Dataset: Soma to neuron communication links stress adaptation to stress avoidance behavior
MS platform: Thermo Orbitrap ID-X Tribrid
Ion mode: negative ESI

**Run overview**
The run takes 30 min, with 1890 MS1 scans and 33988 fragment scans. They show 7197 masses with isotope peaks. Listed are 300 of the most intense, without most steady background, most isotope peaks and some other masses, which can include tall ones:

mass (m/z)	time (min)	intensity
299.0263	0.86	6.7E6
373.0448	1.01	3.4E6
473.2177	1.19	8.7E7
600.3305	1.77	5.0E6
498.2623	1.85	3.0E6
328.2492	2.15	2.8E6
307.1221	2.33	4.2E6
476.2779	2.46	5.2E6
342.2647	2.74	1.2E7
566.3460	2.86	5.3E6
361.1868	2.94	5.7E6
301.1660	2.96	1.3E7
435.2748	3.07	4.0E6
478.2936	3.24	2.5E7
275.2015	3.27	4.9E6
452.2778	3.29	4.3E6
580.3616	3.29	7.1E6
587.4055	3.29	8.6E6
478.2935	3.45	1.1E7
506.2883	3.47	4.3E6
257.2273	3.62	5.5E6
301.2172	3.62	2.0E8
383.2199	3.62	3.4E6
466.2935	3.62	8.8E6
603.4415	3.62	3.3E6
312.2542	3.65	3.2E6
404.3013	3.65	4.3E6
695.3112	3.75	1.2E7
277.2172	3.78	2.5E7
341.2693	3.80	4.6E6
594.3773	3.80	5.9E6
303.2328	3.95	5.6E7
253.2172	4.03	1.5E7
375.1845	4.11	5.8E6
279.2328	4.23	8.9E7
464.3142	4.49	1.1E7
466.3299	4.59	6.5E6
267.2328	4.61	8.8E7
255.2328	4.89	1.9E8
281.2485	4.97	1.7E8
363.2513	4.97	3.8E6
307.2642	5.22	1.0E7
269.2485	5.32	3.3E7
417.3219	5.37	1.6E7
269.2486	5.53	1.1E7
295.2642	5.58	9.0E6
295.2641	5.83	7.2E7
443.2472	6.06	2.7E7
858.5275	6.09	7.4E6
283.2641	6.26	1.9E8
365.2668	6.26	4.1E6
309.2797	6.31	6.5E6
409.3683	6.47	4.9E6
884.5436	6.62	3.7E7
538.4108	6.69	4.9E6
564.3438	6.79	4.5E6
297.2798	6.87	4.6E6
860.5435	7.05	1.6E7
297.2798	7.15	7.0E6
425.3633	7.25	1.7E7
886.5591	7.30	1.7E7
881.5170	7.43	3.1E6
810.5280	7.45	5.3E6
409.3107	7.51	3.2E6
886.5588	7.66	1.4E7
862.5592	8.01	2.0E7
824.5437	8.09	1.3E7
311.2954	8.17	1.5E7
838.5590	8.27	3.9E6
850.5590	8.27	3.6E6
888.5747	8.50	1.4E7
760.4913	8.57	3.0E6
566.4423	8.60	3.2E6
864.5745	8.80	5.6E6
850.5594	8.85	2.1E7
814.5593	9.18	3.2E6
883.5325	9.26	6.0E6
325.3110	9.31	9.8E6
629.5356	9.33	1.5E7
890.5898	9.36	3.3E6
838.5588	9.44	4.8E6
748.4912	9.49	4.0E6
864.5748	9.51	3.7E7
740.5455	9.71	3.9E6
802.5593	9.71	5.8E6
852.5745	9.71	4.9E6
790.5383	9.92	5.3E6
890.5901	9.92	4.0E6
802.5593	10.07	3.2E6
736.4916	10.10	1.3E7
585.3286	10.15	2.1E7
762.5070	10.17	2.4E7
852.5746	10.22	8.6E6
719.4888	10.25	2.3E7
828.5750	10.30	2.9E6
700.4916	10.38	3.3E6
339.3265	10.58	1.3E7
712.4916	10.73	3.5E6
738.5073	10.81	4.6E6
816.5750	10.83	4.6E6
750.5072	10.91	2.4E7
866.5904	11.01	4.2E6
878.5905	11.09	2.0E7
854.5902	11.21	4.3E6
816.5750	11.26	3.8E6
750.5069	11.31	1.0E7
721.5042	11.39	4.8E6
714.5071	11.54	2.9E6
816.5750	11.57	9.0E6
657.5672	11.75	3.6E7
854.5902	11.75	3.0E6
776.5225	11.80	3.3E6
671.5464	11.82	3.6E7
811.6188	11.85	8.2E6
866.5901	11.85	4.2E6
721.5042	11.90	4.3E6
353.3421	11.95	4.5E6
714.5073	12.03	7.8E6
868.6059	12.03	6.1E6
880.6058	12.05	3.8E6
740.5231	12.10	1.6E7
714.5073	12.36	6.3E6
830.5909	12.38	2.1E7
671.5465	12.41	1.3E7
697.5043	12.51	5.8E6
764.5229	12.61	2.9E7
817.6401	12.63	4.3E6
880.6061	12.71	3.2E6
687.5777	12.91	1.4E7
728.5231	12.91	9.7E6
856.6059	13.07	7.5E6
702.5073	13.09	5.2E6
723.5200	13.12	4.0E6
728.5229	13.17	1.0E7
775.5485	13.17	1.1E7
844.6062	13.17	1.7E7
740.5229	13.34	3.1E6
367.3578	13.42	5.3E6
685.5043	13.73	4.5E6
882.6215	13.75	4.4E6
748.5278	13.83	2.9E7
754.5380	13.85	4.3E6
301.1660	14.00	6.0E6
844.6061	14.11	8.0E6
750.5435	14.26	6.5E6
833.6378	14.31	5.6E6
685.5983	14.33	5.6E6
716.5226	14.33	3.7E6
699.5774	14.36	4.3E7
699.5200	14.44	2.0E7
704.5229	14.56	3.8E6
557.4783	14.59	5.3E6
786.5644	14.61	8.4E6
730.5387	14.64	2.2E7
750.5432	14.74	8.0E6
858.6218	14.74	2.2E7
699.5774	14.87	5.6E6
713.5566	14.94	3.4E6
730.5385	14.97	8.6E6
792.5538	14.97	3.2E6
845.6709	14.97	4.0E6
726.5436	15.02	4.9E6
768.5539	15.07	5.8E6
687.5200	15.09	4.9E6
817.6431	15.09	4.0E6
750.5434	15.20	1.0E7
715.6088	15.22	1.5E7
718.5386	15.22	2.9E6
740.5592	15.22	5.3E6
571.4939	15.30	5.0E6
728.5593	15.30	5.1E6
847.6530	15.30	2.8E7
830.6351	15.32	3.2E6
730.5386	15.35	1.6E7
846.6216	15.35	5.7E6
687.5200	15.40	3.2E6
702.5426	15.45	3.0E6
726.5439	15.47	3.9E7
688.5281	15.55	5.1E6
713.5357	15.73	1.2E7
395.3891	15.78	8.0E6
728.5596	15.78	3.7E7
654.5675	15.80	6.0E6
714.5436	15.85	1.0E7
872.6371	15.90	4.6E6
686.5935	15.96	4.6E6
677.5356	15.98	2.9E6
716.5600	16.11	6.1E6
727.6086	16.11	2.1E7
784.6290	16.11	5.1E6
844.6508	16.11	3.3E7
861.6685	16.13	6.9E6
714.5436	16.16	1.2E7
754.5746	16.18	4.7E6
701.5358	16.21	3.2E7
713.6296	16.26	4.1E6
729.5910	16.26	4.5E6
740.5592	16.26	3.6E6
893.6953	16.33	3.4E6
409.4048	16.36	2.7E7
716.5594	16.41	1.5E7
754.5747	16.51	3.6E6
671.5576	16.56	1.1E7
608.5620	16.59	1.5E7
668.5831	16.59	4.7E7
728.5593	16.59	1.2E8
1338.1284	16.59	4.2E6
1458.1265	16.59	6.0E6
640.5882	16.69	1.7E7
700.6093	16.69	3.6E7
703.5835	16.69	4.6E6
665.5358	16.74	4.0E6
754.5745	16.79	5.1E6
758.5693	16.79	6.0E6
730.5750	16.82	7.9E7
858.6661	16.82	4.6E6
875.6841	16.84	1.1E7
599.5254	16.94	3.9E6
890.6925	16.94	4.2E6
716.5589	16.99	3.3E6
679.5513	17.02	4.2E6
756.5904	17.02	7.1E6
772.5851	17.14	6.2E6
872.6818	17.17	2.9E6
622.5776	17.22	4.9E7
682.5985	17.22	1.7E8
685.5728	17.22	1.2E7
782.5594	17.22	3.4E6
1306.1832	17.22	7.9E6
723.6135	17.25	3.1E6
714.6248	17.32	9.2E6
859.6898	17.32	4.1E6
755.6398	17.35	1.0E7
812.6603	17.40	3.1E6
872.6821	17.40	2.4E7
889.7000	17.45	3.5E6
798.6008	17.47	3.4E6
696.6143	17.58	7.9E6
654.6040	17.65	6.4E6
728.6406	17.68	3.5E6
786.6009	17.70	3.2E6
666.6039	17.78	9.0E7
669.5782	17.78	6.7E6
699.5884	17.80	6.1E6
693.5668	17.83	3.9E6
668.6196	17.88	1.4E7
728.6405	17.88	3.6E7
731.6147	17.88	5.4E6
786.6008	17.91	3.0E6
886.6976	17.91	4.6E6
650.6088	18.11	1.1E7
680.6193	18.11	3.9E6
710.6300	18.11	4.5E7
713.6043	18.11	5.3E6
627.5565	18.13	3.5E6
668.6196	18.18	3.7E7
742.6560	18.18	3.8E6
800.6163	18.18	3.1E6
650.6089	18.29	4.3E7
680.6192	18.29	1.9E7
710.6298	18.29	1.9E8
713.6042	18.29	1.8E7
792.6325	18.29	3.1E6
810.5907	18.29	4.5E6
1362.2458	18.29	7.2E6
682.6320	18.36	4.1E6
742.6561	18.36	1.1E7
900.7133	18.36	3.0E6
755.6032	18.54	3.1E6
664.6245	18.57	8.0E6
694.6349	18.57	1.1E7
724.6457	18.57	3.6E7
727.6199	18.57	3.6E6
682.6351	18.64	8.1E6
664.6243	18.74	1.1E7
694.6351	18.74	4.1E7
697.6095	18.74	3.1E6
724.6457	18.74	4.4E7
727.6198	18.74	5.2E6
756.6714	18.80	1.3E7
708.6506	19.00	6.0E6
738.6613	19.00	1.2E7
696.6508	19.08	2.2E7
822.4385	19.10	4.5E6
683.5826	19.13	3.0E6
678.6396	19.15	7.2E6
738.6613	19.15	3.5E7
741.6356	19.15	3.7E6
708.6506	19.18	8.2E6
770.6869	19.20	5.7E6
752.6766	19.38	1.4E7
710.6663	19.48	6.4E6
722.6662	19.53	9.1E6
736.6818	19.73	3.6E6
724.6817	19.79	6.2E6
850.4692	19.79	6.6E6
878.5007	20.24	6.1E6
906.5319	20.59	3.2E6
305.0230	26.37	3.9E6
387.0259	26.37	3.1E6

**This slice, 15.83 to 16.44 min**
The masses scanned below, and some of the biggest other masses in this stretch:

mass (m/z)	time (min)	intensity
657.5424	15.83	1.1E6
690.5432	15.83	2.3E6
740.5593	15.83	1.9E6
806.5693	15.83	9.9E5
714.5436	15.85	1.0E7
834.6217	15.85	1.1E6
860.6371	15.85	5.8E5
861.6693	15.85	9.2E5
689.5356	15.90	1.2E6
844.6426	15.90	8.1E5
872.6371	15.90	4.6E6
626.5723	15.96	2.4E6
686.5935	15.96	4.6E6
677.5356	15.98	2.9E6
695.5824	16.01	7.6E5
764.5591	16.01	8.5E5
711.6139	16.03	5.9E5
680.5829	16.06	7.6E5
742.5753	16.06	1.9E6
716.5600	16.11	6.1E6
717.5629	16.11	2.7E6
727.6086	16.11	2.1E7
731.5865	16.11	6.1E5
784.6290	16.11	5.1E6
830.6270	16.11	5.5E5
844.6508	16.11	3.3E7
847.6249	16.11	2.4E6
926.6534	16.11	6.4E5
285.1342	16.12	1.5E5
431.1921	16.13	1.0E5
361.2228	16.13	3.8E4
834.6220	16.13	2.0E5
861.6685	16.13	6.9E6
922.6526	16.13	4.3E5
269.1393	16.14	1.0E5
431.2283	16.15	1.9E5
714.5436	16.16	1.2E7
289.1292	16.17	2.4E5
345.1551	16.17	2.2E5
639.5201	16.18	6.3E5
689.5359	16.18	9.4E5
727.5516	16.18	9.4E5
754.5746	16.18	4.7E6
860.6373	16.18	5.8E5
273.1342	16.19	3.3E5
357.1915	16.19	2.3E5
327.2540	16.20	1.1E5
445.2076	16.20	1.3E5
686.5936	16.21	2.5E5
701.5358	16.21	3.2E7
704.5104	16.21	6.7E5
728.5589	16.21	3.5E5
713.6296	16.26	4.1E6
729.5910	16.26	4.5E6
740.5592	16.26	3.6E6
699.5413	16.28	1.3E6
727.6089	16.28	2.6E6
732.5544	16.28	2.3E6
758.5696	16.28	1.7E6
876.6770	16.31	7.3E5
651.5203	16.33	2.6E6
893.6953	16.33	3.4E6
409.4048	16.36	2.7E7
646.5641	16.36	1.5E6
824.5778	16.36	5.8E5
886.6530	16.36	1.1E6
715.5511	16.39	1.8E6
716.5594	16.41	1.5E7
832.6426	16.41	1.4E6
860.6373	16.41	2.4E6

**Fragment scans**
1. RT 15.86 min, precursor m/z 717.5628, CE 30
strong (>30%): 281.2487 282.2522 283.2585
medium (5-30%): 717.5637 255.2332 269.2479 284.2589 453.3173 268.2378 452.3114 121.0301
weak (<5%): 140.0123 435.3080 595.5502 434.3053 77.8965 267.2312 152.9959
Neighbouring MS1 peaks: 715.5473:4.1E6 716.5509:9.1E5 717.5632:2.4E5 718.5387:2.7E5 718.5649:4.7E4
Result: Composition C40H79NO7P-; not identified further. The selected precursor is its M+1 isotope peak.

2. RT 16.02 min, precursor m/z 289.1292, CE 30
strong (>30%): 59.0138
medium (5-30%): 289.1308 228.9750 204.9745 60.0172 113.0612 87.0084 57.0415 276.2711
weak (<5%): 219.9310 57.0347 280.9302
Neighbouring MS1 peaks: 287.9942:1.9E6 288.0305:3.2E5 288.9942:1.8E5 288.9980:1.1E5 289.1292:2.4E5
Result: Composition C13H21O7-; not identified further. This scan alone may not settle the call. The spectrum may be mixed.
Peak formulas, by exact mass:
  289.1308 precursor
  113.0612 C6H9O2-
  87.0084 C3H3O3-
  59.0138 C2H3O2-
  57.0347 C3H5O-

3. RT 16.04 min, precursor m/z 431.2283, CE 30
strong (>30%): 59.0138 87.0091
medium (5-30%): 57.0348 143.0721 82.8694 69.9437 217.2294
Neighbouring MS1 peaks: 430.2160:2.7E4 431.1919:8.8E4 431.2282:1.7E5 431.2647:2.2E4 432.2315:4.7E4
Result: Composition C21H35O9-; not identified further.
Peak formulas, by exact mass:
  143.0721 C7H11O3-
  87.0091 C3H3O3-
  59.0138 C2H3O2-
  57.0348 C3H5O-

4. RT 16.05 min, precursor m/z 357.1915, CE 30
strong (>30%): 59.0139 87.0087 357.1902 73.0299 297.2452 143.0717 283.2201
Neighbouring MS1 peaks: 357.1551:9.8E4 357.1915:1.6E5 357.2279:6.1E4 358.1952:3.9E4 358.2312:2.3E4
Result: Composition C18H29O7-; not identified further.
Peak formulas, by exact mass:
  357.1902 precursor
  143.0717 C7H11O3-
  87.0087 C3H3O3-
  73.0299 C3H5O2-
  59.0139 C2H3O2-

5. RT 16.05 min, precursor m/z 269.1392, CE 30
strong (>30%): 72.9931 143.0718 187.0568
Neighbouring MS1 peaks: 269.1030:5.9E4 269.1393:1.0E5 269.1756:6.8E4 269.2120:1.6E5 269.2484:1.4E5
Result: Composition C14H21O5-; not identified further.
Peak formulas, by exact mass:
  143.0718 C7H11O3-
  72.9931 C2HO3-

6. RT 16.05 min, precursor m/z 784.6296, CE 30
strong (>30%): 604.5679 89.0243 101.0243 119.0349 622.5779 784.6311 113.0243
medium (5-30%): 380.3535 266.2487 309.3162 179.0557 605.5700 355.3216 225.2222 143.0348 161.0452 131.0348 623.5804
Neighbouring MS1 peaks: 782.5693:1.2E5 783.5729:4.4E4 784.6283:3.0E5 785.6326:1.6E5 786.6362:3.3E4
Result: Lipid HexCer 39:1;O3 (C45H87NO9, [M-H]-); chains and positions are not fixed.
Peak formulas, by exact mass:
  784.6311 precursor
  622.5779 C39H76NO4-
  604.5679 C39H74NO3-
  380.3535 C24H46NO2-
  355.3216 C22H43O3-
  309.3162 C21H41O-
  266.2487 C17H32NO-
  225.2222 C15H29O-
  179.0557 C6H11O6-
  161.0452 C6H9O5-
  143.0348 C6H7O4-
  131.0348 C5H7O4-
  119.0349 C4H7O4-
  113.0243 C5H5O3-
  101.0243 C4H5O3-
  89.0243 C3H5O3-

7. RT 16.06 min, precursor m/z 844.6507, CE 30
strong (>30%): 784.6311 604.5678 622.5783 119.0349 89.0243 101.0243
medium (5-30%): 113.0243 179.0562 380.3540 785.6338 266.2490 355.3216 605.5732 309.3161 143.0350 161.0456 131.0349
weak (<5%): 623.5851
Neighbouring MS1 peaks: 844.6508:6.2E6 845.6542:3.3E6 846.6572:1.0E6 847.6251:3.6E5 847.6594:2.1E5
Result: Likely formula C45H87NO9 ([M+CH3COO]-, ion C47H90NO11-).
Peak formulas, by exact mass:
  784.6311 C45H86NO9- (loss of C2H4O2)
  622.5783 C39H76NO4-
  604.5678 C39H74NO3-
  380.3540 C24H46NO2-
  355.3216 C22H43O3-
  309.3161 C21H41O-
  266.2490 C17H32NO-
  179.0562 C6H11O6-
  161.0456 C6H9O5-
  143.0350 C6H7O4-
  131.0349 C5H7O4-
  119.0349 C4H7O4-
  113.0243 C5H5O3-
  101.0243 C4H5O3-
  89.0243 C3H5O3-

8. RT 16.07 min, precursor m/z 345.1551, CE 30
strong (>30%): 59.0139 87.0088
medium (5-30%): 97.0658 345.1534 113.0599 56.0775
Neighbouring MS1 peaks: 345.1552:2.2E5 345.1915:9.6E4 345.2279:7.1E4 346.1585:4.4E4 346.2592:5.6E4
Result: Composition C16H25O8-; not identified further.
Peak formulas, by exact mass:
  345.1534 precursor
  113.0599 C6H9O2-
  97.0658 C6H9O-
  87.0088 C3H3O3-
  59.0139 C2H3O2-

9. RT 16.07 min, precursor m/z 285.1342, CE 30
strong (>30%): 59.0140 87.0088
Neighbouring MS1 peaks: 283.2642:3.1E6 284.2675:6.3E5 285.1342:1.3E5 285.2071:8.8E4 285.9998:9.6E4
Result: Composition C14H21O6-; not identified further.
Peak formulas, by exact mass:
  87.0088 C3H3O3-
  59.0140 C2H3O2-

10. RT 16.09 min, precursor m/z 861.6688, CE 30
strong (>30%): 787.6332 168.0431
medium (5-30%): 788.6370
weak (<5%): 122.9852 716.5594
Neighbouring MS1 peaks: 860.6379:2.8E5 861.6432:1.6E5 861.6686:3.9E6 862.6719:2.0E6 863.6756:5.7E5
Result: Lipid SM 40:1;O3 (C45H91N2O7P, [M+CH3COO]-); chains and positions are not fixed.
Peak formulas, by exact mass:
  787.6332 C44H88N2O7P- (loss of C3H6O2)
  168.0431 C4H11NO4P-

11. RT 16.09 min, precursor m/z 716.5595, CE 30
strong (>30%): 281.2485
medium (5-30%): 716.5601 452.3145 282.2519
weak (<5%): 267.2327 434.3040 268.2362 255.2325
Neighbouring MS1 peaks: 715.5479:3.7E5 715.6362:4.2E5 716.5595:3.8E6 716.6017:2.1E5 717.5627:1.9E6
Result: Likely formula C40H80NO7P ([M-H]-, ion C40H79NO7P-). Likely class: Glycerophospholipids.
Peak formulas, by exact mass:
  716.5601 precursor
  452.3145 C22H47NO6P-
  281.2485 C18H33O2-
  267.2327 C17H31O2-

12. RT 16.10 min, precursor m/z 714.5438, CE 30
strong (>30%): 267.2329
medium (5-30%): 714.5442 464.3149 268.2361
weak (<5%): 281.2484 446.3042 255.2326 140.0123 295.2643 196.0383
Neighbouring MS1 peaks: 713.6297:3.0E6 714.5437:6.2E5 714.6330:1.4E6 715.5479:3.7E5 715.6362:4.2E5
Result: Likely formula C40H78NO7P ([M-H]-, ion C40H77NO7P-).
Peak formulas, by exact mass:
  714.5442 precursor
  464.3149 C23H47NO6P-
  281.2484 C18H33O2-
  267.2329 C17H31O2-

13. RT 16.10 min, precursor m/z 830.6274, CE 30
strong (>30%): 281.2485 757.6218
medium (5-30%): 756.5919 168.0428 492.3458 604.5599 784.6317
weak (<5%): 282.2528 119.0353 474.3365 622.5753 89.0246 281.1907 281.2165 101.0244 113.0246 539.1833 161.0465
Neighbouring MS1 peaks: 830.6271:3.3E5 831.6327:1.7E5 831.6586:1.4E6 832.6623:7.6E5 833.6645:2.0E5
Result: Composition C46H89NO9P-; not identified further. Likely class: Glycerophospholipids.
Peak formulas, by exact mass:
  756.5919 C43H83NO7P- (loss of C3H6O2)
  492.3458 C25H51NO6P-
  281.2485 C18H33O2-
  168.0428 C4H11NO4P-

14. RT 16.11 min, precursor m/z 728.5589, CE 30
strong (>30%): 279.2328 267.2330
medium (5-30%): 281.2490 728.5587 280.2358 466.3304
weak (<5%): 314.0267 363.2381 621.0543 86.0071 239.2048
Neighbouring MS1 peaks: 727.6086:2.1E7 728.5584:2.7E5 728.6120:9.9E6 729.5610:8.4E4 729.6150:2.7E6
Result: Likely formula C41H80NO7P ([M-H]-, ion C41H79NO7P-). Likely class: Glycerophospholipids.
Peak formulas, by exact mass:
  728.5587 precursor
  466.3304 C23H49NO6P-
  281.2490 C18H33O2-
  279.2328 C18H31O2-
  267.2330 C17H31O2-

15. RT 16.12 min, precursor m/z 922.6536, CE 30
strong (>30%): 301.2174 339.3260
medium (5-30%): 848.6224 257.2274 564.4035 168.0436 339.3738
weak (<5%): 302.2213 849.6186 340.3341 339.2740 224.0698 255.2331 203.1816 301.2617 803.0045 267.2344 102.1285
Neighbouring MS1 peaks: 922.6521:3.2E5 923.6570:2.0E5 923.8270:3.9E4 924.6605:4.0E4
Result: Composition C52H93NO10P-; not identified further.
Peak formulas, by exact mass:
  564.4035 C29H59NO7P-
  339.3260 C22H43O2-
  301.2174 C20H29O2-
  257.2274 C19H29-
  168.0436 C4H11NO4P-

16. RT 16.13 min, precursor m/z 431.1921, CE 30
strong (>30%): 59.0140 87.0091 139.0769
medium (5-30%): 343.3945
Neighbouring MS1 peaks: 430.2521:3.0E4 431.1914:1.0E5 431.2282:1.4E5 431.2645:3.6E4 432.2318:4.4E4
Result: Composition C20H31O10-; not identified further.
Peak formulas, by exact mass:
  139.0769 C8H11O2-
  87.0091 C3H3O3-
  59.0140 C2H3O2-

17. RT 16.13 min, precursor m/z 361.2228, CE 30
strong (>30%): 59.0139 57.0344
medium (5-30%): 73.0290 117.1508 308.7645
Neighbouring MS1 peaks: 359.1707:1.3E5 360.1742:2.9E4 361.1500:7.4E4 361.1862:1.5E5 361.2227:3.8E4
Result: Composition C18H33O7-; not identified further.
Peak formulas, by exact mass:
  73.0290 C3H5O2-
  59.0139 C2H3O2-
  57.0344 C3H5O-

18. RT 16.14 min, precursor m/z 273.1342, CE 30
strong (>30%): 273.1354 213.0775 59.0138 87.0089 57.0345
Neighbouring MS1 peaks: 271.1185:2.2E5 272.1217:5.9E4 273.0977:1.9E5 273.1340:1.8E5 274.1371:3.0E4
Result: Composition C13H21O6-; not identified further.
Peak formulas, by exact mass:
  273.1354 precursor
  213.0775 C10H13O5- (loss of C3H8O)
  87.0089 C3H3O3-
  59.0138 C2H3O2-
  57.0345 C3H5O-

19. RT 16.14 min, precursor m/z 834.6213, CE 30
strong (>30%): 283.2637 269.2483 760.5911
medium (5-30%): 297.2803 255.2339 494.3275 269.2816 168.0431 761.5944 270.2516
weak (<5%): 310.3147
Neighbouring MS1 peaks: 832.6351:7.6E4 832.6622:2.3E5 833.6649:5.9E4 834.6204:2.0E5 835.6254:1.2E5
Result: Lipid PC 35:0 (C43H86NO8P, [M+CH3COO]-); chains and positions are not fixed.
Peak formulas, by exact mass:
  297.2803 C19H37O2-
  283.2637 C18H35O2-
  269.2483 C17H33O2-
  168.0431 C4H11NO4P-

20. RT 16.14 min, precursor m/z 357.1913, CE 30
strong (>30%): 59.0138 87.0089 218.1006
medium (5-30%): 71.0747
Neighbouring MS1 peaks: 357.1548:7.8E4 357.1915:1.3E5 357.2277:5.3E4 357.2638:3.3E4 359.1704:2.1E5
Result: Composition C18H29O7-; not identified further.
Peak formulas, by exact mass:
  87.0089 C3H3O3-
  59.0138 C2H3O2-

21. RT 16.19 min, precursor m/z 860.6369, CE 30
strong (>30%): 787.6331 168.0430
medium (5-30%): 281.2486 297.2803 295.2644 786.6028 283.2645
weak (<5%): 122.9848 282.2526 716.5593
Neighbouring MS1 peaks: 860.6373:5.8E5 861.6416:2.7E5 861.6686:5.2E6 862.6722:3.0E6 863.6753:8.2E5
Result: phosphatidylcholine; PC 37:1; C45H88NO8P; [M+CH3COO]-.
Peak formulas, by exact mass:
  786.6028 C44H85NO8P- (loss of C3H6O2)
  297.2803 C19H37O2-
  295.2644 C19H35O2-
  283.2645 C18H35O2-
  281.2486 C18H33O2-
  168.0430 C4H11NO4P-

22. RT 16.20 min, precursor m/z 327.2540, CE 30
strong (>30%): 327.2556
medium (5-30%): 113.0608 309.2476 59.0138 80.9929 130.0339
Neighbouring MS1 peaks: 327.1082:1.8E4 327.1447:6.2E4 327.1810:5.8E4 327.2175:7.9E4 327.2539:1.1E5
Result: Ion formula probably C19H35O4-. The spectrum may be mixed.

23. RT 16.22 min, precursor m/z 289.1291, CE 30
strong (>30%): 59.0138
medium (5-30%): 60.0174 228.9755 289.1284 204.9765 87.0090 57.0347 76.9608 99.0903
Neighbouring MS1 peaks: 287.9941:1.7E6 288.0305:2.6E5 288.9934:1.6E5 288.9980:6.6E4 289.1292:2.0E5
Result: Ion formula probably C13H21O7-. This scan alone may not settle the call. The spectrum may be mixed.
Peak formulas, by exact mass:
  289.1284 precursor
  87.0090 C3H3O3-
  59.0138 C2H3O2-
  57.0347 C3H5O-

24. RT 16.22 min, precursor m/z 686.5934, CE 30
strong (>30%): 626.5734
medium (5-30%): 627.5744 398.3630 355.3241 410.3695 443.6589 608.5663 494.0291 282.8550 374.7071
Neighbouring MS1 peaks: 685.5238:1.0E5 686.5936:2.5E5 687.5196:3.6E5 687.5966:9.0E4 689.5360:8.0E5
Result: Composition C40H80NO7-; not identified further. Likely class: Sphingolipids. This scan alone may not settle the call.
Peak formulas, by exact mass:
  626.5734 C38H76NO5- (loss of C2H4O2)
  398.3630 C24H48NO3-
  355.3241 C25H41N-•

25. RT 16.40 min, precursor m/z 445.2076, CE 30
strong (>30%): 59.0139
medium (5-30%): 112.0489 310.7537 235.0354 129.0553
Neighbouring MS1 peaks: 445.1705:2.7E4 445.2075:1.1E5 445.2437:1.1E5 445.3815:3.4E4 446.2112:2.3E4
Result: Ion formula probably C21H33O10-. The spectrum may be mixed.
Peak formulas, by exact mass:
  129.0553 C6H9O3-
  59.0139 C2H3O2-

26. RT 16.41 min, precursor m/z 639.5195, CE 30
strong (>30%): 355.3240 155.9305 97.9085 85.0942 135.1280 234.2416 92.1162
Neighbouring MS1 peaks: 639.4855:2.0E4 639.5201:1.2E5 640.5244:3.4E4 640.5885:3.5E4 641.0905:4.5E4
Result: Ion formula probably C38H71O7-. This scan alone may not settle the call. Much of the strong signal is not assigned to this ion.

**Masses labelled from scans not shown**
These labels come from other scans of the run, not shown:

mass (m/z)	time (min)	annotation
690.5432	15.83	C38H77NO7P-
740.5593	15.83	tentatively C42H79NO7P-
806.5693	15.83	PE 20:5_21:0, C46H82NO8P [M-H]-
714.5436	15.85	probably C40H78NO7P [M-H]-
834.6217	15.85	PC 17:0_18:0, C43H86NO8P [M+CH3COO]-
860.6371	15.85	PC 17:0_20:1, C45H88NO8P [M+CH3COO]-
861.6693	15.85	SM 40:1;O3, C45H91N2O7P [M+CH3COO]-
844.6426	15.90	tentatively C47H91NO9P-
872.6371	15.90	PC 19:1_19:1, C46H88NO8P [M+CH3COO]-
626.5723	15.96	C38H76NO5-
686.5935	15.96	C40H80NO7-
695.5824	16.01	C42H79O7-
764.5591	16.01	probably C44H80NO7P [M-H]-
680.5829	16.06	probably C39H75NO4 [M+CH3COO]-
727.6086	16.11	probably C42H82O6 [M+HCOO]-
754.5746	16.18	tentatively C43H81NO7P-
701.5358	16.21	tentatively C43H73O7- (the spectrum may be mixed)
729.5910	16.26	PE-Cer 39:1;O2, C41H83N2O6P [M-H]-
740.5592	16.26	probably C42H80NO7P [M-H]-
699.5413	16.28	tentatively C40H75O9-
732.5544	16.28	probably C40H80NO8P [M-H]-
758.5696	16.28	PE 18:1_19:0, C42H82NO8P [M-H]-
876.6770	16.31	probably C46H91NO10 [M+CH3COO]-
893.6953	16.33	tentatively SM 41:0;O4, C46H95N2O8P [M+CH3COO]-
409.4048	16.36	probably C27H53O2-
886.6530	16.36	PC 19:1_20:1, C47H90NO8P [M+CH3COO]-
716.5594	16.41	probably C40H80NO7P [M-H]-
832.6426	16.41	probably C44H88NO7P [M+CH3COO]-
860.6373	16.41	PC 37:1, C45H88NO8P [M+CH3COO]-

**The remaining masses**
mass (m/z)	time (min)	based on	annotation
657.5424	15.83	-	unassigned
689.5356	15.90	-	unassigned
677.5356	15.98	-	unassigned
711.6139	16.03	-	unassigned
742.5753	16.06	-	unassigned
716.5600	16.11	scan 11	probably C40H80NO7P [M-H]-
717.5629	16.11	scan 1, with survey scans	probably an isotope peak of 716.5600
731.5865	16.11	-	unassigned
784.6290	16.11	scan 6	HexCer 39:1;O3, C45H87NO9 [M-H]-
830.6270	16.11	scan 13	C46H89NO9P-
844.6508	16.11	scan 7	probably C45H87NO9 [M+CH3COO]-
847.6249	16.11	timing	probably [M+NO3]- of the molecule that gives 784.6290 (HexCer 39:1;O3)
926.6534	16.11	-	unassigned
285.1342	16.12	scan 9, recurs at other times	C14H21O6- (perhaps background, or a peak's tail)
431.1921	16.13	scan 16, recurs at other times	C20H31O10- (perhaps background, or a peak's tail)
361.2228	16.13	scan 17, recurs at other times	C18H33O7- (perhaps background, or a peak's tail)
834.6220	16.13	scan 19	PC 35:0, C43H86NO8P [M+CH3COO]-
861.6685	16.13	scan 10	SM 40:1;O3, C45H91N2O7P [M+CH3COO]-
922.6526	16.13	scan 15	C52H93NO10P-
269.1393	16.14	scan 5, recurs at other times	C14H21O5- (perhaps background, or a peak's tail)
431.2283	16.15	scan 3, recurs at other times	C21H35O9- (perhaps background, or a peak's tail)
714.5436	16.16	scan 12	probably C40H78NO7P [M-H]-
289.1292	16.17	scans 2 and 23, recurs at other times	probably C13H21O7- (the spectrum may be mixed) (perhaps background, or a peak's tail)
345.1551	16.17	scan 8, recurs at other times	C16H25O8- (perhaps background, or a peak's tail)
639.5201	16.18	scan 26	tentatively C38H71O7- (the spectrum may be mixed)
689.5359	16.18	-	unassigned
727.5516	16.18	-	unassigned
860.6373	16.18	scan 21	PC 37:1, C45H88NO8P [M+CH3COO]-
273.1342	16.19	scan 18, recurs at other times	C13H21O6- (perhaps background, or a peak's tail)
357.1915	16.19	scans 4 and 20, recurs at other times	C18H29O7- (perhaps background, or a peak's tail)
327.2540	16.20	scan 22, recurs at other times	tentatively C19H35O4- (the spectrum may be mixed) (perhaps background, or a peak's tail)
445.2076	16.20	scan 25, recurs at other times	tentatively C21H33O10- (the spectrum may be mixed) (perhaps background, or a peak's tail)
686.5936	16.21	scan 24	probably C40H80NO7-
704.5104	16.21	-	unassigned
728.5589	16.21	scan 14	probably C41H80NO7P [M-H]-
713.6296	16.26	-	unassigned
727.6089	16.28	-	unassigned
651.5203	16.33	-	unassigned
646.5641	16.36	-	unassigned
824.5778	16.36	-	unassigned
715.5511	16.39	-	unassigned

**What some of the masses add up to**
- At 16.11 min, 2 masses probably come from one molecule, HexCer 39:1;O3 (C45H87NO9): 784.6290 [M-H]- and 847.6249 [M+NO3]-.